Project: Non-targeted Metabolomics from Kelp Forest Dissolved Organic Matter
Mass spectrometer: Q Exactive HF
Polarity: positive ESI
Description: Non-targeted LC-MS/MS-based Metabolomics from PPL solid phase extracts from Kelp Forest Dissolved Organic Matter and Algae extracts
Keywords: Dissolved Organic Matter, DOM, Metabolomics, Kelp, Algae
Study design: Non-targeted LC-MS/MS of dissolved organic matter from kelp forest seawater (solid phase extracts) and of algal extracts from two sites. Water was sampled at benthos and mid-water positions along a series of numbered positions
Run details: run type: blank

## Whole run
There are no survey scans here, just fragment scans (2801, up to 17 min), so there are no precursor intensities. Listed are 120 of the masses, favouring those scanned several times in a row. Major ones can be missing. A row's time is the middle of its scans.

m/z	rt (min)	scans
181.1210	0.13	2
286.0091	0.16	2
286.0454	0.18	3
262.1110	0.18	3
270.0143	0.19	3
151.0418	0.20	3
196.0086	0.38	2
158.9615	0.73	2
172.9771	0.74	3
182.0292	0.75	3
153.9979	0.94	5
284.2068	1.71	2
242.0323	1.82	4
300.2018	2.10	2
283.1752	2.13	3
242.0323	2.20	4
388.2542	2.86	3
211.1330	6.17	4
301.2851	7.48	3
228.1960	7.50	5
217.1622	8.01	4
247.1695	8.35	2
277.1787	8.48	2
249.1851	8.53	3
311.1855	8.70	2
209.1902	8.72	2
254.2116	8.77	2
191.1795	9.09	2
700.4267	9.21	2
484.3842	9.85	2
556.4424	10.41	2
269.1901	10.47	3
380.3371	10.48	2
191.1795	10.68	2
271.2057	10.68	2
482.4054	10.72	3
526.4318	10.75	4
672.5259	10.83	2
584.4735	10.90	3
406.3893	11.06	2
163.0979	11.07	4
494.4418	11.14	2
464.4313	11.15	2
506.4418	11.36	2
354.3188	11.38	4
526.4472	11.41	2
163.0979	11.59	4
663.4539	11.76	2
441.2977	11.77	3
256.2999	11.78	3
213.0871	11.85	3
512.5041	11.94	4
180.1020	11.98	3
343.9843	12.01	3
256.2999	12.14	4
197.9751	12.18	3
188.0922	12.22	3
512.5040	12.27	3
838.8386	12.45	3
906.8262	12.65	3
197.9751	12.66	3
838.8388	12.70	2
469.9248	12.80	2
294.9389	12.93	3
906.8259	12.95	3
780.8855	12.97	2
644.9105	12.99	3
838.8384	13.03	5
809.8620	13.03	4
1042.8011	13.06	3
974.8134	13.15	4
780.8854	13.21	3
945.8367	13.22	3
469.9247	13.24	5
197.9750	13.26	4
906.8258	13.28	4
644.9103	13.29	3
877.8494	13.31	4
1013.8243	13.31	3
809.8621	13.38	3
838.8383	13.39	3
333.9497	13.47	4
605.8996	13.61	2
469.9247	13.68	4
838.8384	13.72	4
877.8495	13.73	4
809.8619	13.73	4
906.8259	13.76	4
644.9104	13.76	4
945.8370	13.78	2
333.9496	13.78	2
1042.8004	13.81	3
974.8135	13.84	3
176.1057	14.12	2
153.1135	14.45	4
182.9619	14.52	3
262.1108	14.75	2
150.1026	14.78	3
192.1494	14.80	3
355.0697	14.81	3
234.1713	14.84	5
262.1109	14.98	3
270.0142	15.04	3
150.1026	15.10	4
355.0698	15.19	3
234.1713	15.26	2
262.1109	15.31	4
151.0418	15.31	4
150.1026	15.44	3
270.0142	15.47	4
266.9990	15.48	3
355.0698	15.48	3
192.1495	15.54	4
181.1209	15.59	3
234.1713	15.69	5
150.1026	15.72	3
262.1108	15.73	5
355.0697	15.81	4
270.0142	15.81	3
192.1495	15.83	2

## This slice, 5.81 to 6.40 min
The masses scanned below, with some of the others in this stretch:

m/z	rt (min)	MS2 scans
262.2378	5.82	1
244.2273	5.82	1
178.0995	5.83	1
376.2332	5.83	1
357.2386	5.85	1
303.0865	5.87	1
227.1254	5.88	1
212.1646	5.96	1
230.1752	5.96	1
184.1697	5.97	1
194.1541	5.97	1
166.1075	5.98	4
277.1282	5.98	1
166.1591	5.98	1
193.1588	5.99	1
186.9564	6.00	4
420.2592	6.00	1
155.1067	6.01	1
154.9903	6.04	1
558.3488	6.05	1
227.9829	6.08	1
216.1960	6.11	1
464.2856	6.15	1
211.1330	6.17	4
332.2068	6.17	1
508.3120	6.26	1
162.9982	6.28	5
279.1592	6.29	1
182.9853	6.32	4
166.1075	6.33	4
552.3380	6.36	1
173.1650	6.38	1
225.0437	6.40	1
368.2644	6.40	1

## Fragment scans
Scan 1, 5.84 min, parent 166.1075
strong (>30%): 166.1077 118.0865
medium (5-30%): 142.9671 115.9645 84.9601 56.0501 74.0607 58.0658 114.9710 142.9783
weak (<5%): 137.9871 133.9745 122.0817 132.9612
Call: Fragment formulas: 122.0817 C4H12NO3+, 118.0865 C5H12NO2+, 74.0607 C3H8NO+, 58.0658 C3H8N+, 56.0501 C3H6N+. Ion formula C6H16NO4+; adduct and structure open. Estimated probability 0.93.
Structure candidates for C6H15NO4 [M+H]+, most likely first:
  2-hydroxy-N,N-bis(2-hydroxyethyl)ethanamine oxide, [O-][N+](CCO)(CCO)CCO: 0.48
  not listed: 0.52

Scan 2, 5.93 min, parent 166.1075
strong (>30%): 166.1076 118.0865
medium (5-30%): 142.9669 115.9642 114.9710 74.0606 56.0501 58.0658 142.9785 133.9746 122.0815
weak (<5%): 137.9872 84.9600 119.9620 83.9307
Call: Fragment formulas: 118.0865 C5H12NO2+, 74.0606 C3H8NO+. Ion formula C6H16NO4+; adduct and structure open. Estimated probability 0.93.
Structure candidates for C6H15NO4 [M+H]+, most likely first:
  2-hydroxy-N,N-bis(2-hydroxyethyl)ethanamine oxide, [O-][N+](CCO)(CCO)CCO: 0.48
  not listed: 0.52

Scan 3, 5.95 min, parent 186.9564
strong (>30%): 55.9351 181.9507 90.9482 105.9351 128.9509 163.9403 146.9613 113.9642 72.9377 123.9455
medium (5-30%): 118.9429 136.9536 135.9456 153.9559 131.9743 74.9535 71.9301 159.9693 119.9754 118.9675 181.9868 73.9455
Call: Reads as inorganic or metal-containing ion. Estimated probability 0.80.

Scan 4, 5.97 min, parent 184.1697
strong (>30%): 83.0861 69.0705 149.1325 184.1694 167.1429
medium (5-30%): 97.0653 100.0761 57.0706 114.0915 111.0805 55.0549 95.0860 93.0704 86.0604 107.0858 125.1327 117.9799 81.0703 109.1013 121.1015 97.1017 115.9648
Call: Fragment formulas: 83.0861 C6H11+, 69.0705 C5H9+. Ion formula C11H22NO+; adduct and structure open. Estimated probability 0.99.

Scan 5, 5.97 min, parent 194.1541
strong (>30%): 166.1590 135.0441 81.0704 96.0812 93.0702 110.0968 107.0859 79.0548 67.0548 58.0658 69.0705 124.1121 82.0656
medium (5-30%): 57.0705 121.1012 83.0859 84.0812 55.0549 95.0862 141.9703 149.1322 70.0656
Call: Fragments: 166.1590 C11H20N+, 81.0704 C6H9+. Ion formula C12H20NO+; adduct and structure open. Estimated probability 1.00.

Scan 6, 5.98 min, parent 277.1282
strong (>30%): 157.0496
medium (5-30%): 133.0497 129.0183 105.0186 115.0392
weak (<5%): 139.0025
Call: Fragment formulas: 157.0496 C7H9O4+, 133.0497 C5H9O4+. Triethyl citrate, C12H20O7, [M+H]+, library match (level 2). SMILES CCOC(=O)CC(O)(CC(=O)OCC)C(=O)OCC

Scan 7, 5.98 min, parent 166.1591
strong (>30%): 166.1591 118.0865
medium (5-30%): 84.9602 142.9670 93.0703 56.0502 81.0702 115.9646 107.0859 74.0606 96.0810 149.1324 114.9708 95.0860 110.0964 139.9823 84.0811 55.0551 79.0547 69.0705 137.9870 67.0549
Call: Precursor loses C3H9N to 107.0859. Fragments: 107.0859 C8H11+, 93.0703 C7H9+, 81.0702 C6H9+, 56.0502 C3H6N+. Best ion formula, uncertain: C11H20N+.

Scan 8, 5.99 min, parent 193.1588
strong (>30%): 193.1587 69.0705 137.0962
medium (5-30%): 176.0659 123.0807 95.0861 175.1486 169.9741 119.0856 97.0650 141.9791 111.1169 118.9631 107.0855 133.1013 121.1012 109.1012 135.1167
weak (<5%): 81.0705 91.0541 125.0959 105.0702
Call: Precursor loses H2O to 175.1486, C4H8 to 137.0962. Assigned ions: 175.1486 C13H19+, 137.0962 C9H13O+, 123.0807 C8H11O+, 119.0856 C9H11+, 95.0861 C7H11+, 69.0705 C5H9+. [M+H]+ of C13H20O; best candidate, uncertain: Ionone, CC(=O)C=CC1C(C)=CCCC1(C)C. Estimated probability 0.56.
Structure candidates for C13H20O [M+H]+, most likely first:
  Ionone, CC(=O)C=CC1C(C)=CCCC1(C)C: 0.56
  Cycloionone, CC1=CC=C2C(C)(C)CCCC2(C)O1: 0.06
  not listed: 0.38

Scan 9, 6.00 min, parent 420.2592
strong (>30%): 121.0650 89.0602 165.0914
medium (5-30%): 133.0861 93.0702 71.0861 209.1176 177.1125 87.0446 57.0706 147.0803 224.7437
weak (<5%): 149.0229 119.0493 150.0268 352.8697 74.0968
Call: Fragments: 165.0914 C10H13O2+, 133.0861 C6H13O3+, 121.0650 C8H9O+, 89.0602 C4H9O2+. Ion formula C20H38NO8+; adduct and structure open. Estimated probability 0.99. Likely class: Phenol ethers.

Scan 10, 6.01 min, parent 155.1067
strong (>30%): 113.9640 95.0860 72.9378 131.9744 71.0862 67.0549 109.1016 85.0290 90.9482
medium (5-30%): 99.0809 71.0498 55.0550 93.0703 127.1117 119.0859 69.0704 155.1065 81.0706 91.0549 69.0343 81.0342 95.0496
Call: Precursor loses CO to 127.1117, CH2O2 to 109.1016, C2H4O2 to 95.0860. Assigned product ions: 109.1016 C8H13+, 95.0860 C7H11+, 71.0862 C5H11+, 67.0549 C5H7+. Ion formula C9H15O2+; adduct and structure open. Estimated probability 1.00.

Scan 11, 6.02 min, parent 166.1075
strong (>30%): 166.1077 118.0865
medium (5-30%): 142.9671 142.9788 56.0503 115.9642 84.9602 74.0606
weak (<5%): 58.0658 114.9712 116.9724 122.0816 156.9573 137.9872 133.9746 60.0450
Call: Peaks explained: 118.0865 C5H12NO2+, 74.0606 C3H8NO+, 56.0503 C3H6N+. Ion formula C6H16NO4+; adduct and structure open. Estimated probability 0.93.
Structure candidates for C6H15NO4 [M+H]+, most likely first:
  2-hydroxy-N,N-bis(2-hydroxyethyl)ethanamine oxide, [O-][N+](CCO)(CCO)CCO: 0.48
  not listed: 0.52

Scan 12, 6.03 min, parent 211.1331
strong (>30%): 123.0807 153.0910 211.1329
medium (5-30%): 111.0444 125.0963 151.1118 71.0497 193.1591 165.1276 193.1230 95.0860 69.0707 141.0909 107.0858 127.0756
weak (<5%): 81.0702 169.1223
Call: Fragments: 153.0910 C9H13O2+, 151.1118 C10H15O+, 125.0963 C8H13O+, 123.0807 C8H11O+, 111.0444 C6H7O2+, 71.0497 C4H7O+. Ion formula C12H19O3+; adduct and structure open. Estimated probability 1.00.

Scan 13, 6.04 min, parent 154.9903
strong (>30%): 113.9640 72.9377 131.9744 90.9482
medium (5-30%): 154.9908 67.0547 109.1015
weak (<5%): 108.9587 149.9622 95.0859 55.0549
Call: Reads as inorganic or metal-containing ion. Estimated probability 0.80.

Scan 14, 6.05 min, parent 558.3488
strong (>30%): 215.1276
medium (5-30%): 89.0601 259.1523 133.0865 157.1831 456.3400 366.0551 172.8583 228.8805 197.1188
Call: Fragments: 215.1276 C11H19O4+, 133.0865 C6H13O3+, 89.0601 C4H9O2+. C25H52NO12+; most likely C25H48O12 as [M+NH4]+. No structure assigned. Estimated probability 0.94.
Structure candidates for C25H48O12 [M+NH4]+, most likely first:
  O=C(O)CCCCCCCC(=O)OCCOCCOCCOCCOCCOCCOCCOCCO (in silico): 0.13
  O=C(CCCCCCCC(=O)OCCOCCOCCOCCO)OCCOCCOCCOCCO (in silico): 0.09
  not listed: 0.78

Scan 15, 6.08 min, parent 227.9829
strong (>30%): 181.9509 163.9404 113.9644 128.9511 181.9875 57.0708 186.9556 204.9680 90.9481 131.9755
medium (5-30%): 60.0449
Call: Reads as inorganic or metal-containing ion. Estimated probability 0.65.

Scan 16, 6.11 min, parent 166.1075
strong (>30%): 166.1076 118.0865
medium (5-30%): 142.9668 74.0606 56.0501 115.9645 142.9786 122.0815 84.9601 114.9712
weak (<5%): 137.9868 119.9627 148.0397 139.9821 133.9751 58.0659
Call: Assigned product ions: 118.0865 C5H12NO2+, 74.0606 C3H8NO+. Ion formula C6H16NO4+; adduct and structure open. Estimated probability 1.00.
Structure candidates for C6H15NO4 [M+H]+, most likely first:
  2-hydroxy-N,N-bis(2-hydroxyethyl)ethanamine oxide, [O-][N+](CCO)(CCO)CCO: 0.45
  not listed: 0.55

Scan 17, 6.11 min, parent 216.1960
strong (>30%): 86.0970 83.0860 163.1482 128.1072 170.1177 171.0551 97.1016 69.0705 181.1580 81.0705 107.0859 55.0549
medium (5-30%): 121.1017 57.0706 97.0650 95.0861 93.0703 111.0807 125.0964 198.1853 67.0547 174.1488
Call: Fragments: 163.1482 C12H19+, 97.1016 C7H13+, 83.0860 C6H11+, 69.0705 C5H9+. Ion formula C12H26NO2+; adduct and structure open. Estimated probability 1.00.

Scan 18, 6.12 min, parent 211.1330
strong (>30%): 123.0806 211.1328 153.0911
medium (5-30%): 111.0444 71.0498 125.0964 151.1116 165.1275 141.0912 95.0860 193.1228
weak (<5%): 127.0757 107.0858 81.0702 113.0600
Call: Assigned product ions: 153.0911 C9H13O2+, 123.0806 C8H11O+, 111.0444 C6H7O2+. Ion formula C12H19O3+; adduct and structure open. Estimated probability 1.00.

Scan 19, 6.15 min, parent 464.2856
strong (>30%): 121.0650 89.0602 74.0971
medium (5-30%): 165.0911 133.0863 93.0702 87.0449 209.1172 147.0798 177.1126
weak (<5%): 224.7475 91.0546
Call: Assigned product ions: 165.0911 C10H13O2+, 121.0650 C8H9O+, 89.0602 C4H9O2+. Ion formula C22H42NO9+; adduct and structure open. Estimated probability 1.00. Likely class: Phenol ethers.

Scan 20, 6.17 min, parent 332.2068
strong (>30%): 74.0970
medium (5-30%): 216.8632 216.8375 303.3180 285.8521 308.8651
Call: Best ion formula, uncertain: C16H30NO6+. Estimated probability 0.51.

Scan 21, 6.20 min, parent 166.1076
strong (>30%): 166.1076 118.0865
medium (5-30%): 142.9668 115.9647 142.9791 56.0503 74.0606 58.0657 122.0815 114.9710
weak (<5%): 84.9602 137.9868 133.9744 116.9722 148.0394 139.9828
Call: Peaks explained: 118.0865 C5H12NO2+, 74.0606 C3H8NO+, 56.0503 C3H6N+. Ion formula C6H16NO4+; adduct and structure open. Estimated probability 0.93.
Structure candidates for C6H15NO4 [M+H]+, most likely first:
  2-hydroxy-N,N-bis(2-hydroxyethyl)ethanamine oxide, [O-][N+](CCO)(CCO)CCO: 0.48
  not listed: 0.52

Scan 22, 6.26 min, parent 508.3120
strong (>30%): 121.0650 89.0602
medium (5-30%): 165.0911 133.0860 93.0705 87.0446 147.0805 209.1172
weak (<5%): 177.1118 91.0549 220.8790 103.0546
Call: Fragments: 121.0650 C8H9O+, 89.0602 C4H9O2+. Likely OCCOCCOCCOCCOCCOCCOCCOCCOCCOc1ccccc1 (C24H42O10, [M+NH4]+). Estimated probability 0.76. Likely class: Phenol ethers.
Structure candidates for C24H42O10 [M+NH4]+, most likely first:
  OCCOCCOCCOCCOCCOCCOCCOCCOCCOc1ccccc1: 0.76
  not listed: 0.24

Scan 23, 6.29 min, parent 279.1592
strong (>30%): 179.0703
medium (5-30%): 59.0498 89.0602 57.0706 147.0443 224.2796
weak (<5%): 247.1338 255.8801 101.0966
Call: Assigned ions: 179.0703 C10H11O3+, 147.0443 C9H7O2+, 59.0498 C3H7O+, 57.0706 C4H9+. Ion formula C16H23O4+; adduct and structure open. Estimated probability 0.99.

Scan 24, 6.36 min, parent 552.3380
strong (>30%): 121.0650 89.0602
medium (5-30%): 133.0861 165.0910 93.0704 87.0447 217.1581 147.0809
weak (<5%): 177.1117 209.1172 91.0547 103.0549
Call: Assigned ions: 133.0861 C6H13O3+, 121.0650 C8H9O+, 89.0602 C4H9O2+. Likely OCCOCCOCCOCCOCCOCCOCCOCCOCCOCCOc1ccccc1 (C26H46O11, [M+NH4]+). Estimated probability 0.74. Likely class: Phenol ethers.
Structure candidates for C26H46O11 [M+NH4]+, most likely first:
  OCCOCCOCCOCCOCCOCCOCCOCCOCCOCCOc1ccccc1: 0.74
  not listed: 0.26

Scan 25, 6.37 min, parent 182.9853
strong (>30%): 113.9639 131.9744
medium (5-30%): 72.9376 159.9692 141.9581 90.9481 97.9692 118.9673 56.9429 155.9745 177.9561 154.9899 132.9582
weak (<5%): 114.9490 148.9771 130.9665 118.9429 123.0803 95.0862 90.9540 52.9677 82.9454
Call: Reads as inorganic or metal-containing ion. Estimated probability 0.80.

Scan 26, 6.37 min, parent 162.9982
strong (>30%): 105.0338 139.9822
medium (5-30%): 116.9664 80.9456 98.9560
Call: Reads as inorganic or metal-containing ion. This scan alone may not settle the call. Estimated probability 0.78.

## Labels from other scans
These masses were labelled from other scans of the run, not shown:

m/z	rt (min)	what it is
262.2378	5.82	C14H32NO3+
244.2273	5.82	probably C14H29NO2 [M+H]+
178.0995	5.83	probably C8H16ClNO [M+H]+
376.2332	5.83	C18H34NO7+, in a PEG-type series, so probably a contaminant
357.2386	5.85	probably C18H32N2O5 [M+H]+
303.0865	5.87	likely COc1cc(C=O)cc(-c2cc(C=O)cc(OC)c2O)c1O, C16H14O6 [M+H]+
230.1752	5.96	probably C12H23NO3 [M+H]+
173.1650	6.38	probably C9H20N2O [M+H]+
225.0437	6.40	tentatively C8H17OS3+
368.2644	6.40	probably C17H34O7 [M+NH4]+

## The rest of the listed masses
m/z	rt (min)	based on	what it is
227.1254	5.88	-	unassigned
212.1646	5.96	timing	probably [M+H-H2O]+ of the molecule that gives 230.1752 (C12H23NO3)
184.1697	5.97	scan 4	C11H22NO+
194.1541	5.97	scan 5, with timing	probably [M+H-2H2O]+ of the molecule that gives 230.1752 (C12H23NO3)
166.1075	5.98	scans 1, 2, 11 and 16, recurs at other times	C6H16NO4+ (perhaps background, or a peak's tail)
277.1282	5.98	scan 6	putatively Triethyl citrate, C12H20O7 [M+H]+, usually a lab contaminant
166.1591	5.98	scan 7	tentatively C11H20N+
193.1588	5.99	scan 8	tentatively Ionone, C13H20O [M+H]+
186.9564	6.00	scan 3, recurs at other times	probably an inorganic or metal-containing ion (perhaps background, or a peak's tail)
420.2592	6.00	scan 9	C20H38NO8+, in a PEG-type series, so probably a contaminant
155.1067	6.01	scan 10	C9H15O2+
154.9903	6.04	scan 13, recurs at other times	probably an inorganic or metal-containing ion (perhaps background, or a peak's tail)
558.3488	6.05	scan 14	probably C25H48O12 [M+NH4]+
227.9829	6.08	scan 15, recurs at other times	probably an inorganic or metal-containing ion (perhaps background, or a peak's tail)
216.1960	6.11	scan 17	C12H26NO2+
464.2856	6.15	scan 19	C22H42NO9+, in a PEG-type series, so probably a contaminant
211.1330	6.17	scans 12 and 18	C12H19O3+
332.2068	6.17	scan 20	tentatively C16H30NO6+, in a PEG-type series, so probably a contaminant
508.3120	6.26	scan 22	likely OCCOCCOCCOCCOCCOCCOCCOCCOCCOc1ccccc1, C24H42O10 [M+NH4]+, usually a lab contaminant
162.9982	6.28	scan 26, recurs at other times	probably an inorganic or metal-containing ion (perhaps background, or a peak's tail)
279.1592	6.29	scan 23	C16H23O4+
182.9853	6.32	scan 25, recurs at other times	probably an inorganic or metal-containing ion (perhaps background, or a peak's tail)
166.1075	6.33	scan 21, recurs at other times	C6H16NO4+ (perhaps background, or a peak's tail)
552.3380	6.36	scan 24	likely OCCOCCOCCOCCOCCOCCOCCOCCOCCOCCOc1ccccc1, C26H46O11 [M+NH4]+, usually a lab contaminant

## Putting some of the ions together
- At 5.96 min, 3 masses probably come from one molecule, C12H23NO3: 230.1752 [M+H]+, 212.1646 [M+H-H2O]+ and 194.1541 [M+H-2H2O]+.